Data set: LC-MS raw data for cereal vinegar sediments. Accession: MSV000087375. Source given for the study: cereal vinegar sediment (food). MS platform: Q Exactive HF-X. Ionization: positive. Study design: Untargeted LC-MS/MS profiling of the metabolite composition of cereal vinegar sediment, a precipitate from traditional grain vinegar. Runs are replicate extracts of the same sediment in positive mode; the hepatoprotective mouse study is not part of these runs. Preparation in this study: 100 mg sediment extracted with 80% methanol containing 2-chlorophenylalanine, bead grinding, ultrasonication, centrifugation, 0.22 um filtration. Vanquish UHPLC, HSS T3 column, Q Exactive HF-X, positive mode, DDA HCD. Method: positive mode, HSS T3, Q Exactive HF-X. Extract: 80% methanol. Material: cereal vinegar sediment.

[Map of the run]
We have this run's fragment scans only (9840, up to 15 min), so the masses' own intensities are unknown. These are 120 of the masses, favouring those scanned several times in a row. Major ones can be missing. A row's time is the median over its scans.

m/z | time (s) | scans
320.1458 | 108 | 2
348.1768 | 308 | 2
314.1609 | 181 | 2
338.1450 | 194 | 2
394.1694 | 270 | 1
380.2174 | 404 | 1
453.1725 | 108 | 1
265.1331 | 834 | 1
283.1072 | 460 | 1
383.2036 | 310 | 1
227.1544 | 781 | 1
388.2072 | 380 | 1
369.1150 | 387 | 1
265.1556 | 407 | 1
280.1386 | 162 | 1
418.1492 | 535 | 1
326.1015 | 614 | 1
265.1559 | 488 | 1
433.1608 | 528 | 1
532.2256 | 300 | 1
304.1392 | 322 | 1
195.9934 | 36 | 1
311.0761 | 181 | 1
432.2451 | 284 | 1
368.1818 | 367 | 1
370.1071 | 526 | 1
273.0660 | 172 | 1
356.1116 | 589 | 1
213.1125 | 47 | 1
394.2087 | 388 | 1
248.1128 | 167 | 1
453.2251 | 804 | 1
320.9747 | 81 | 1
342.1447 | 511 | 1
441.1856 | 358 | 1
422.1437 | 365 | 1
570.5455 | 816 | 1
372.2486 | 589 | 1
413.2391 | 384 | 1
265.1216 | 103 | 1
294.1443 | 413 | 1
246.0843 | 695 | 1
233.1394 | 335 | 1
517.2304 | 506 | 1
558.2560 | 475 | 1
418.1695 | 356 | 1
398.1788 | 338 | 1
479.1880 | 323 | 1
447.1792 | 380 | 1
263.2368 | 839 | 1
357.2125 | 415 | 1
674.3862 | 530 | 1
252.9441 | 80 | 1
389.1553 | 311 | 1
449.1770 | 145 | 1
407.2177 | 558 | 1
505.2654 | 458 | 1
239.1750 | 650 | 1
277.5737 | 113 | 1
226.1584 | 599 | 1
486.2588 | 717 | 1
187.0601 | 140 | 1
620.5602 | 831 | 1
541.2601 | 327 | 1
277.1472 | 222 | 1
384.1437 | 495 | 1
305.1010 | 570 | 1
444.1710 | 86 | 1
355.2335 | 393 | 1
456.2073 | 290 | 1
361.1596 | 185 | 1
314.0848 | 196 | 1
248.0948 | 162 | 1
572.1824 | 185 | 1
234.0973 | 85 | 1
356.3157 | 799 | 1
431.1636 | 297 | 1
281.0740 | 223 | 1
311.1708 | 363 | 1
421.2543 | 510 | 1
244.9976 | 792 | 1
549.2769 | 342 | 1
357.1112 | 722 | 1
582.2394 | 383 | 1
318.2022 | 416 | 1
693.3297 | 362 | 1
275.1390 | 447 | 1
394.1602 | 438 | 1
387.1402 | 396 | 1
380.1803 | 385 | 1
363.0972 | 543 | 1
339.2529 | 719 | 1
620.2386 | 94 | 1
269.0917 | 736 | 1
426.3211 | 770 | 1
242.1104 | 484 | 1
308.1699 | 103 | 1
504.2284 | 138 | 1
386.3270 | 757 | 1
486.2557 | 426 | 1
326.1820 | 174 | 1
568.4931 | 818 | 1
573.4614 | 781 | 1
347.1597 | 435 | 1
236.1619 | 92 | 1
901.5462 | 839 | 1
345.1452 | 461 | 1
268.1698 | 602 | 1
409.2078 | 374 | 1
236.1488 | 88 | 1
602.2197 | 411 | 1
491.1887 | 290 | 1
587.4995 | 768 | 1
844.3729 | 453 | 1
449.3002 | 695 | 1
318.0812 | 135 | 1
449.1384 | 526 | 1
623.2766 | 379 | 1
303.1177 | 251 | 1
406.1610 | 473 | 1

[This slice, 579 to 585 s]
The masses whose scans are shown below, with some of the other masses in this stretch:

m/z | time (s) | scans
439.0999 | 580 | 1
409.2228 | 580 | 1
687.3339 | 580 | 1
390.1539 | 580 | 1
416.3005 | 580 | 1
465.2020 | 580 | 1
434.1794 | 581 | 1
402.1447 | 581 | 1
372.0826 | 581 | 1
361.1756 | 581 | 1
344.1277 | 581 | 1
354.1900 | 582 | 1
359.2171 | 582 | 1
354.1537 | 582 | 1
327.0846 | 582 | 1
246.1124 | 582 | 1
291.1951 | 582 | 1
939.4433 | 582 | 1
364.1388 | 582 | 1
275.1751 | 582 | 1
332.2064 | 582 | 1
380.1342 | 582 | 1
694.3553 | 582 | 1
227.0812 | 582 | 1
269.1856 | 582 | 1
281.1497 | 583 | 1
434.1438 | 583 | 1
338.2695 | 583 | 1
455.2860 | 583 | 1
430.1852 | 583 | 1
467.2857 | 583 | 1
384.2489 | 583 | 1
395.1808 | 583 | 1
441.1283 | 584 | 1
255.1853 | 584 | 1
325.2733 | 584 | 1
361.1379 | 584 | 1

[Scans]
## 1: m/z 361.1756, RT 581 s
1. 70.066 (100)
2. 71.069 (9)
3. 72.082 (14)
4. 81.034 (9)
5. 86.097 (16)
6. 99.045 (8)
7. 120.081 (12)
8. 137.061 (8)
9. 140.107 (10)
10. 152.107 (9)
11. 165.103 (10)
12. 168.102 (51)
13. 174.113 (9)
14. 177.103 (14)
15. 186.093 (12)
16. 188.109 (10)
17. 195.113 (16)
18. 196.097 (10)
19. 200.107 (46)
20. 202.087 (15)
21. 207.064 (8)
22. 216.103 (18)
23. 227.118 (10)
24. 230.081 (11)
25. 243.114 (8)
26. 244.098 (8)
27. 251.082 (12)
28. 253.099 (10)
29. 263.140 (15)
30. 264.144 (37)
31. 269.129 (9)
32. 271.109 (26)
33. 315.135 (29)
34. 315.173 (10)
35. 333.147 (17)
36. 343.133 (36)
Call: Likely formula C19H24N2O5 ([M+H]+, ion C19H25N2O5+). Estimated probability 0.94. Class: Carboxylic acids and derivatives.
Peaks:
  70.066 = C4H8N+
  72.082 = C4H10N+
  81.034 = C5H5O+
  86.097 = C5H12N+
  99.045 = C5H7O2+
  120.081 = C8H10N+
  137.061 = C8H9O2+
  140.107 = C8H14NO+
  152.107 = C9H14NO+
  165.103 = C9H13N2O+ loss of C10H12O4
  168.102 = C9H14NO2+ loss of C10H11NO3
  174.113 = C8H16NO3+ loss of C11H9NO2
  177.103 = C10H13N2O+ loss of C9H12O4
  186.093 = C12H12NO+ loss of C7H13NO4
  188.109 = C12H14NO+ loss of C7H11NO4
  195.113 = C10H15N2O2+ loss of C9H10O3
  196.097 = C10H14NO3+ loss of C9H11NO2
  200.107 = C13H14NO+ loss of C6H11NO4
  202.087 = C12H12NO2+ loss of C7H13NO3
  216.103 = C13H14NO2+ loss of C6H11NO3
  227.118 = C14H15N2O+ loss of C5H10O4
  230.081 = C13H12NO3+ loss of C6H13NO2
  243.114 = C14H15N2O2+ loss of C5H10O3
  244.098 = C14H14NO3+ loss of C5H11NO2
  263.140 = C14H19N2O3+ loss of C5H6O2
  269.129 = C16H17N2O2+ loss of C3H8O3
  271.109 = C15H15N2O3+ loss of C4H10O2
  315.135 = C17H19N2O4+ loss of C2H6O
  315.173 = C18H23N2O3+ loss of CH2O2
  333.147 = C17H21N2O5+ loss of C2H4

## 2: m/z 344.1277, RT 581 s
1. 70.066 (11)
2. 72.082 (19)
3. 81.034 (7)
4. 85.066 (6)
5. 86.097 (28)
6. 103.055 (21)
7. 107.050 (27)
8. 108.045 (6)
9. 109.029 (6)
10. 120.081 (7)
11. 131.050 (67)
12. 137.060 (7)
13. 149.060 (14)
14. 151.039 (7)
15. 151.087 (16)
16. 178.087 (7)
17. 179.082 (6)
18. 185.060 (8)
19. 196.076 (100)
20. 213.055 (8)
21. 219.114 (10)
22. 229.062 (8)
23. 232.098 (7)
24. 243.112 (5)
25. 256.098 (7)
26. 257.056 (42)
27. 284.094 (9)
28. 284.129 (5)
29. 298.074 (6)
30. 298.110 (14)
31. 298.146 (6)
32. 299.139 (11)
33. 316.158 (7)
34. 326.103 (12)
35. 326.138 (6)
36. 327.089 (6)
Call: Reads as calcium adduct ion (CaC16H22N3O3+). Estimated probability 0.54.

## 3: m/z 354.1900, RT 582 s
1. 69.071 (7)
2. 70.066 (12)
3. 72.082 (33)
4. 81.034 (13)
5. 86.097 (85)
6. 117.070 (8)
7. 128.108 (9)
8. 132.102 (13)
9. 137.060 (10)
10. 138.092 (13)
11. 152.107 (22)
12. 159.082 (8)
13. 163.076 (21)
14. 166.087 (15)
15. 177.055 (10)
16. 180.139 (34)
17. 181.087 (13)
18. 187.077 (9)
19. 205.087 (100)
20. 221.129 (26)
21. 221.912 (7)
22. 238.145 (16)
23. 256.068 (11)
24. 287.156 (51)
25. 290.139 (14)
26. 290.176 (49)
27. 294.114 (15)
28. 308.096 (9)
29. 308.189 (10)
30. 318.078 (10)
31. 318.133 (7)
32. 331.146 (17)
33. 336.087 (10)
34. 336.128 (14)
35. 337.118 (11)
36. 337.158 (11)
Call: Likely formula C18H27NO6 ([M+H]+, ion C18H28NO6+). Estimated probability 0.95. Class: Carboxylic acids and derivatives.
Peaks:
  69.071 = C5H9+
  70.066 = C4H8N+
  72.082 = C4H10N+
  81.034 = C5H5O+
  86.097 = C5H12N+
  117.070 = C9H9+
  128.108 = C7H14NO+
  132.102 = C6H14NO2+
  137.060 = C8H9O2+
  138.092 = C8H12NO+
  152.107 = C9H14NO+
  163.076 = C10H11O2+ loss of C8H17NO4
  166.087 = C9H12NO2+ loss of C9H16O4
  177.055 = C10H9O3+ loss of C8H19NO3
  180.139 = C11H18NO+ loss of C7H10O5
  181.087 = C10H13O3+ loss of C8H15NO3
  187.077 = C12H11O2+
  205.087 = C12H13O3+ loss of C6H15NO3
  238.145 = C13H20NO3+ loss of C5H8O3
  290.139 = C16H20NO4+
  290.176 = C17H24NO3+ loss of CH2O2 + H2O

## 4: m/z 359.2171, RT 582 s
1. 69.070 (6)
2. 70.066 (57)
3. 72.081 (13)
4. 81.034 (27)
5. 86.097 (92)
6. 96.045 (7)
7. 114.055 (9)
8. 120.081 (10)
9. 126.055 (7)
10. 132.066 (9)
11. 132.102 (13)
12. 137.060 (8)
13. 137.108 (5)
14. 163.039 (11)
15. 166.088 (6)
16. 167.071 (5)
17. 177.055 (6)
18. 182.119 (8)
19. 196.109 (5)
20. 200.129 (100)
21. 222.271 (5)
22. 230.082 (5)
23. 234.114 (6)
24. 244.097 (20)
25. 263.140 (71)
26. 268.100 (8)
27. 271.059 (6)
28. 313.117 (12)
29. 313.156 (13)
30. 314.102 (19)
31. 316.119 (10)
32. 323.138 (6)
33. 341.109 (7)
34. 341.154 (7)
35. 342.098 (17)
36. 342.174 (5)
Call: Tentative composition C17H31N2O6+. The call may need more than this one scan. Estimated probability 0.53.
Peaks:
  69.070 = C5H9+
  70.066 = C4H8N+
  72.081 = C4H10N+
  81.034 = C5H5O+
  86.097 = C5H12N+
  96.045 = C5H6NO+
  114.055 = C5H8NO2+
  120.081 = C8H10N+
  126.055 = C6H8NO2+
  132.066 = C5H10NO3+
  132.102 = C6H14NO2+
  137.060 = C8H9O2+
  137.108 = C8H13N2+
  163.039 = C9H7O3+
  166.088 = C9H12NO2+ loss of C8H19NO4
  167.071 = C9H11O3+ loss of C8H20N2O3
  177.055 = C10H9O3+
  182.119 = C10H16NO2+ loss of C7H15NO4
  200.129 = C10H18NO3+ loss of C7H13NO3
  263.140 = C14H19N2O3+

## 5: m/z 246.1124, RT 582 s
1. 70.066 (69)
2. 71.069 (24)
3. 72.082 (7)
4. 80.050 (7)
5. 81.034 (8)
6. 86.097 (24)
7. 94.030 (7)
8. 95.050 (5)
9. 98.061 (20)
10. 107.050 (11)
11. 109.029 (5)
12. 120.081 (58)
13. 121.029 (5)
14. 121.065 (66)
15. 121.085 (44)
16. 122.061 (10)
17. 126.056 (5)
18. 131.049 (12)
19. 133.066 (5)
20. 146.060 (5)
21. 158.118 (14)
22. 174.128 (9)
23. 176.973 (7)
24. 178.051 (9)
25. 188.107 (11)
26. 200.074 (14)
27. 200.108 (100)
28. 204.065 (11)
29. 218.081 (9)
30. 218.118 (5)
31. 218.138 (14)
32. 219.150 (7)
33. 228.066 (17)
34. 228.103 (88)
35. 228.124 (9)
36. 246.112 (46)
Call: Composition C14H16NO3+; not identified further. Estimated probability 1.00.
Peaks:
  70.066 = C4H8N+ loss of C10H8O3
  72.082 = C4H10N+ loss of C10H6O3
  80.050 = C5H6N+ loss of C9H10O3
  81.034 = C5H5O+ loss of C9H11NO2
  94.030 = C5H4NO+ loss of C9H12O2
  95.050 = C6H7O+ loss of C8H9NO2
  98.061 = C5H8NO+ loss of C9H8O2
  107.050 = C7H7O+ loss of C7H9NO2
  109.029 = C6H5O2+ loss of C8H11NO
  120.081 = C8H10N+ loss of C6H6O3
  121.029 = C7H5O2+ loss of C7H11NO
  121.065 = C8H9O+ loss of C6H7NO2
  122.061 = C7H8NO+ loss of C7H8O2
  126.056 = C6H8NO2+ loss of C8H8O
  131.049 = C9H7O+ loss of C5H9NO2
  133.066 = C9H9O+ loss of C5H7NO2
  146.060 = C9H8NO+ loss of C5H8O2
  174.128 = C12H16N+ loss of C2O3
  178.051 = C9H8NO3+ loss of C5H8
  188.107 = C12H14NO+ loss of C2H2O2
  200.108 = C13H14NO+ loss of CH2O2
  218.081 = C12H12NO3+ loss of C2H4
  218.118 = C13H16NO2+ loss of CO
  228.103 = C14H14NO2+ loss of H2O
  246.112 = C14H16NO3+ precursor

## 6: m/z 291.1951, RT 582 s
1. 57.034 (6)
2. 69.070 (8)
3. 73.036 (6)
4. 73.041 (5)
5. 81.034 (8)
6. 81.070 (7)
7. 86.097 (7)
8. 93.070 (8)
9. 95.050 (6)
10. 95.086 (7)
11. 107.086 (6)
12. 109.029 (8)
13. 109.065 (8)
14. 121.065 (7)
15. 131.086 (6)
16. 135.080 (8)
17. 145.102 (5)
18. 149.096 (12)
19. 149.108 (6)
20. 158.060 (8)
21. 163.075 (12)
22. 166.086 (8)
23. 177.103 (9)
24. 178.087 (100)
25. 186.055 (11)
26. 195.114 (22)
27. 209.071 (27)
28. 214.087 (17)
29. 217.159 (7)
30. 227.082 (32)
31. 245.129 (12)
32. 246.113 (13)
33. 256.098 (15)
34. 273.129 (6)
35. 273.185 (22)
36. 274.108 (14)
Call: Losses from the precursor: H2O to 273.185. Low-mass fragments fit 145.102 C11H13+, 131.086 C10H11+, 121.065 C8H9O+, 109.065 C7H9O+, 109.029 C6H5O2+, 107.086 C8H11+, 95.086 C7H11+, 95.050 C6H7O+, 93.070 C7H9+, 86.097 C5H12N+, 81.070 C6H9+, 81.034 C5H5O+, 73.041 C2H5N2O+, 69.070 C5H9+, 57.034 C3H5O+. Formula: undetermined. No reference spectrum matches.

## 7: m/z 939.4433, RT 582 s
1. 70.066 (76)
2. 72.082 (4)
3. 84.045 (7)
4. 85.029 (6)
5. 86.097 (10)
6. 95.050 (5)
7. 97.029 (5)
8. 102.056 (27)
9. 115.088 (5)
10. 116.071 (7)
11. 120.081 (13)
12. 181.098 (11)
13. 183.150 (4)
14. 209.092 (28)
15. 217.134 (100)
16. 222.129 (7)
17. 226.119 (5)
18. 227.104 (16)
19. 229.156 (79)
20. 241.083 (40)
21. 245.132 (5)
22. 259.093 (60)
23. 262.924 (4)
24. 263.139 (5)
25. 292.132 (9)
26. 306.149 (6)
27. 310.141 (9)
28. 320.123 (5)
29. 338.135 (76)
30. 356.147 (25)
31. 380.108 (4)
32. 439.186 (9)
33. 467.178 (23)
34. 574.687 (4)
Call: Low-mass fragments fit 120.081 C8H10N+, 116.071 C5H10NO2+, 115.088 C5H11N2O+, 102.056 C4H8NO2+, 86.097 C5H12N+, 85.029 C4H5O2+, 70.066 C4H8N+. Formula: undetermined. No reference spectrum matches.

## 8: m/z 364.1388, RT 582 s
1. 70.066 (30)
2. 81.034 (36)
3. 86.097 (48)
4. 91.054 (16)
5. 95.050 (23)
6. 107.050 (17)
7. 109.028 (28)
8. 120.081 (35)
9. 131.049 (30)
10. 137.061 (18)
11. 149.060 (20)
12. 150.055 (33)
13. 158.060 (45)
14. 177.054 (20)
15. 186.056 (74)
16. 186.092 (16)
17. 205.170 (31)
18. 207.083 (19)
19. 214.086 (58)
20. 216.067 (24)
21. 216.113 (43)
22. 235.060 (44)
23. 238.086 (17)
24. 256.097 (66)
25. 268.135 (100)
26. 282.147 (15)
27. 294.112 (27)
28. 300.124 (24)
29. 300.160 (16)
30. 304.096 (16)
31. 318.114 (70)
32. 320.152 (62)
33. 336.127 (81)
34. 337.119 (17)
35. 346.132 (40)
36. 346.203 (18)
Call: Likely formula C18H21NO7 ([M+H]+, ion C18H22NO7+). A better scan would help confirm this. Estimated probability 0.73.
Peaks:
  70.066 = C4H8N+
  81.034 = C5H5O+
  86.097 = C5H12N+
  91.054 = C7H7+
  95.050 = C6H7O+
  107.050 = C7H7O+
  109.028 = C6H5O2+
  120.081 = C8H10N+
  131.049 = C9H7O+
  149.060 = C9H9O2+
  150.055 = C8H8NO2+
  158.060 = C10H8NO+
  186.056 = C11H8NO2+ loss of C7H14O5
  186.092 = C12H12NO+ loss of C6H10O6
  214.086 = C13H12NO2+ loss of C5H10O5
  216.067 = C12H10NO3+ loss of C6H12O4
  235.060 = C12H11O5+ loss of C6H11NO2
  238.086 = C15H12NO2+
  268.135 = C17H18NO2+ loss of CH4O5
  282.147 = C15H22O5+•
  294.112 = C15H18O6+•
  300.124 = C17H18NO4+ loss of CH2O2 + H2O
  304.096 = C16H16O6+•

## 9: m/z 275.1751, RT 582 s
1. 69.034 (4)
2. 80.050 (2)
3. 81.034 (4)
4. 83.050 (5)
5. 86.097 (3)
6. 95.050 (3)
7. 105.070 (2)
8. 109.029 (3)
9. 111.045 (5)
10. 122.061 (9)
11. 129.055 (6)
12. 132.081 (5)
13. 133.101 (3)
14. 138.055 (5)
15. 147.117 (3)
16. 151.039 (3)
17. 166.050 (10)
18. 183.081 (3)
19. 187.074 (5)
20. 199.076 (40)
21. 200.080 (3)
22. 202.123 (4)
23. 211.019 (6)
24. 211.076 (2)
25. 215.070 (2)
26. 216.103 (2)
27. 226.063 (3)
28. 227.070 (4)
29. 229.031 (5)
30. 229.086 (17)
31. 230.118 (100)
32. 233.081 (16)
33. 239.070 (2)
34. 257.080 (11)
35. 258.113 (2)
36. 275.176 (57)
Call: Tentative composition C16H23N2O2+. Estimated probability 0.58.
Peaks:
  69.034 = C4H5O+
  83.050 = C5H7O+ loss of C11H16N2O
  111.045 = C6H7O2+ loss of C10H16N2
  122.061 = C7H8NO+ loss of C9H15NO
  132.081 = C9H10N+ loss of C7H13NO2
  138.055 = C7H8NO2+ loss of C9H15N
  230.118 = C14H16NO2+ loss of C2H7N
  275.176 = C16H23N2O2+ precursor

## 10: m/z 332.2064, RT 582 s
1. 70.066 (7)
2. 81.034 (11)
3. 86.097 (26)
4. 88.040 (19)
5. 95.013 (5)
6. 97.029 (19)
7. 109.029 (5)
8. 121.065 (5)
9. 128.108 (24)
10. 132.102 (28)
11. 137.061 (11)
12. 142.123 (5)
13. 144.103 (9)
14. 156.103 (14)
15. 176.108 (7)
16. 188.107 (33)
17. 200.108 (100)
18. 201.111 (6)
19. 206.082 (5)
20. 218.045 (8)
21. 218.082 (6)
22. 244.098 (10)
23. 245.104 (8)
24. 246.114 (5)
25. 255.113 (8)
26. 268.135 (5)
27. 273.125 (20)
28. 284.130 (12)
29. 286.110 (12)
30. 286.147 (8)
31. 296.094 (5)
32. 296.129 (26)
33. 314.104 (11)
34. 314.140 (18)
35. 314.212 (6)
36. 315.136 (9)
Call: Tentative composition C16H30NO6+. Estimated probability 0.72.
Peaks:
  70.066 = C4H8N+
  81.034 = C5H5O+
  86.097 = C5H12N+
  88.040 = C3H6NO2+
  95.013 = C5H3O2+
  97.029 = C5H5O2+
  109.029 = C6H5O2+
  121.065 = C8H9O+
  128.108 = C7H14NO+
  132.102 = C6H14NO2+
  137.061 = C8H9O2+
  142.123 = C8H16NO+ loss of C8H14O5
  144.103 = C7H14NO2+ loss of C9H16O4
  156.103 = C8H14NO2+ loss of C8H16O4
  176.108 = C11H14NO+
  200.108 = C13H14NO+
  245.104 = C11H17O6+ loss of C5H13N

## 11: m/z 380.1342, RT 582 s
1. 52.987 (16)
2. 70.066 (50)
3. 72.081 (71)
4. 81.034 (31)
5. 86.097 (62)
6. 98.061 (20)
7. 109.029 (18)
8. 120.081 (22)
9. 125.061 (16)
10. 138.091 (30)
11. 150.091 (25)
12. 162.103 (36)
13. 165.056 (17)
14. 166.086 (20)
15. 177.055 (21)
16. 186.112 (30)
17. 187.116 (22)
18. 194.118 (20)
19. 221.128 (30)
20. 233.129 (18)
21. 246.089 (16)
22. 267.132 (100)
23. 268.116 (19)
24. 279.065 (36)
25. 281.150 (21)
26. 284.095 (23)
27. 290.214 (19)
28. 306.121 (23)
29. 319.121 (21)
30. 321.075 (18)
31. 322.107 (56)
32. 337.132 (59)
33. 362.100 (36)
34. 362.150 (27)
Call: Losses from the precursor: C8H13NO5 to 177.055. Low-mass fragments fit 120.081 C8H10N+, 109.029 C6H5O2+, 98.061 C5H8NO+, 86.097 C5H12N+, 81.034 C5H5O+, 72.081 C4H10N+, 70.066 C4H8N+. Formula: undetermined. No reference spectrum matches.

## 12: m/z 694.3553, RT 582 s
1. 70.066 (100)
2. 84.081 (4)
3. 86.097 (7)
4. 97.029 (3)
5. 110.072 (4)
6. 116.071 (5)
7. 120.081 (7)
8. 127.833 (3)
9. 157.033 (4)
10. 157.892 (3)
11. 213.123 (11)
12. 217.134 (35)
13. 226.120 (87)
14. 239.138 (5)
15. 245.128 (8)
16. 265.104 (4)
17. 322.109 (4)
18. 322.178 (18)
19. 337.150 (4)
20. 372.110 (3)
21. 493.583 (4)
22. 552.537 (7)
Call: Low-mass fragments fit 120.081 C8H10N+, 86.097 C5H12N+, 70.066 C4H8N+. Formula: undetermined. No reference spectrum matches.

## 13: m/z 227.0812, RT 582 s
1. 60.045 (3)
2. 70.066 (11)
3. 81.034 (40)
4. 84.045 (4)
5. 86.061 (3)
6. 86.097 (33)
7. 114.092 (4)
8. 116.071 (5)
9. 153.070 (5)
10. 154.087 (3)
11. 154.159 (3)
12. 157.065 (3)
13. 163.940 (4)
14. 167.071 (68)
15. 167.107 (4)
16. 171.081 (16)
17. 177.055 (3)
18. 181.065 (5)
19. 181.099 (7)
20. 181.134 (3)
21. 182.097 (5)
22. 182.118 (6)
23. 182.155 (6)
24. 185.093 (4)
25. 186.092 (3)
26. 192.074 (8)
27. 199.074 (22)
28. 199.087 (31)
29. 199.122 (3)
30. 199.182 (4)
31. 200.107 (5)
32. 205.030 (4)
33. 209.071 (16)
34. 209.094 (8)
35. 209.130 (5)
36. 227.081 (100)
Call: Tentative composition C13H11N2O2+. A better scan would help confirm this.

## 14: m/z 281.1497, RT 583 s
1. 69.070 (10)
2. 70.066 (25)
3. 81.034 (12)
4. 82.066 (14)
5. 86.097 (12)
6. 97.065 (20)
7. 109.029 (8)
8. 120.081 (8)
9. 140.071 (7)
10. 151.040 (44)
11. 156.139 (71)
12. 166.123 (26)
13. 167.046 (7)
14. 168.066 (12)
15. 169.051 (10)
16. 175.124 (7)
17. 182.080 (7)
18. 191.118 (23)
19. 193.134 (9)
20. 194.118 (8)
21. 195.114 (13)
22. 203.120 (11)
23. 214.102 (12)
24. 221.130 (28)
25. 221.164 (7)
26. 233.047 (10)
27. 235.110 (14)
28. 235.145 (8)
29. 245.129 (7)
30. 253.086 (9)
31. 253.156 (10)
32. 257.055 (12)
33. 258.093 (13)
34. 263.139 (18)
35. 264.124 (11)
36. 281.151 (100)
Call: Likely formula C14H20N2O4 ([M+H]+, ion C14H21N2O4+). Estimated probability 0.78.
Peaks:
  69.070 = C5H9+
  70.066 = C4H8N+
  81.034 = C5H5O+
  82.066 = C5H8N+ loss of C9H13NO4
  86.097 = C5H12N+ loss of C9H9NO4
  97.065 = C6H9O+ loss of C8H12N2O3
  109.029 = C6H5O2+ loss of C8H16N2O2
  120.081 = C8H10N+ loss of C6H11NO4
  140.071 = C7H10NO2+ loss of C7H11NO2
  151.040 = C8H7O3+ loss of C6H14N2O
  156.139 = C9H18NO+ loss of C5H3NO3
  166.123 = C10H16NO+ loss of C4H5NO3
  167.046 = C7H7N2O3+ loss of C7H14O
  168.066 = C8H10NO3+ loss of C6H11NO
  169.051 = C8H9O4+ loss of C6H12N2
  175.124 = C11H15N2+ loss of C3H6O4
  191.118 = C11H15N2O+ loss of C3H6O3
  193.134 = C11H17N2O+ loss of C3H4O3
  194.118 = C11H16NO2+ loss of C3H5NO2
  195.114 = C10H15N2O2+ loss of C4H6O2
  203.120 = C12H15N2O+ loss of C2H6O3
  221.130 = C12H17N2O2+ loss of C2H4O2
  235.145 = C13H19N2O2+ loss of CH2O2
  253.156 = C13H21N2O3+ loss of CO
  264.124 = C14H18NO4+ loss of NH3
  281.151 = C14H21N2O4+ precursor

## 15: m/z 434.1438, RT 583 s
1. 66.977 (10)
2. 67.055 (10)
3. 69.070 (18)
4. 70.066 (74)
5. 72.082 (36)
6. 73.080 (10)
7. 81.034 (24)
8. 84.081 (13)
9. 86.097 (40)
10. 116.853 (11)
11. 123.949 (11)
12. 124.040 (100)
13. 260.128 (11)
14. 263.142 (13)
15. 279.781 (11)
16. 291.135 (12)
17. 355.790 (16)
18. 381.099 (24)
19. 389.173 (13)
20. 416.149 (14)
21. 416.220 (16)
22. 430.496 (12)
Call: Formula candidates: C21H24NO9+ 0.56. Under C21H24NO9+: fragments: 381.099 C21H17O7+, 81.034 C5H5O+, 69.070 C5H9+, 67.055 C5H7+. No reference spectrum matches.

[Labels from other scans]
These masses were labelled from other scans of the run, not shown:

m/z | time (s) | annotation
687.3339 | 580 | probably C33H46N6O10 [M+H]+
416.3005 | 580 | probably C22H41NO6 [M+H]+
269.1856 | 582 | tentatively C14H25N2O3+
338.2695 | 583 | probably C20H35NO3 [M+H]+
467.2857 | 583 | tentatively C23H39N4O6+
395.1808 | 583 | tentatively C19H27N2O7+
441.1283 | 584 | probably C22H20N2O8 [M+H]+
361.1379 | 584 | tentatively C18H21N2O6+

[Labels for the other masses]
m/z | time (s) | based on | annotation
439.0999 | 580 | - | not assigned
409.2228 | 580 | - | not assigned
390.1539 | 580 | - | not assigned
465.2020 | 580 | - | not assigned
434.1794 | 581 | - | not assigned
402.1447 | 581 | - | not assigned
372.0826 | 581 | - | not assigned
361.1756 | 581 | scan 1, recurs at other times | probably C19H24N2O5 [M+H]+ (perhaps background, or a peak's tail)
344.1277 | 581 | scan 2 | probably a calcium adduct ion
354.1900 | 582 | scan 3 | probably C18H27NO6 [M+H]+
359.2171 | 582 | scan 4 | tentatively C17H31N2O6+
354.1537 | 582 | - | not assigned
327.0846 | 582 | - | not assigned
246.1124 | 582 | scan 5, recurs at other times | C14H16NO3+ (perhaps background, or a peak's tail)
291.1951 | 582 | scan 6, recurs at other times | not assigned (perhaps background, or a peak's tail)
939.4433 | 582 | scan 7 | not assigned
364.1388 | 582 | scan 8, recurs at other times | probably C18H21NO7 [M+H]+ (perhaps background, or a peak's tail)
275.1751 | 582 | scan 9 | tentatively C16H23N2O2+
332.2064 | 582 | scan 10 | tentatively C16H30NO6+
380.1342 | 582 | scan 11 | not assigned
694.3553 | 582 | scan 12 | not assigned
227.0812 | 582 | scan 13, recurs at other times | tentatively C13H11N2O2+ (perhaps background, or a peak's tail)
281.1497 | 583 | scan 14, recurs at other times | probably C14H20N2O4 [M+H]+ (perhaps background, or a peak's tail)
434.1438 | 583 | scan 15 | not assigned
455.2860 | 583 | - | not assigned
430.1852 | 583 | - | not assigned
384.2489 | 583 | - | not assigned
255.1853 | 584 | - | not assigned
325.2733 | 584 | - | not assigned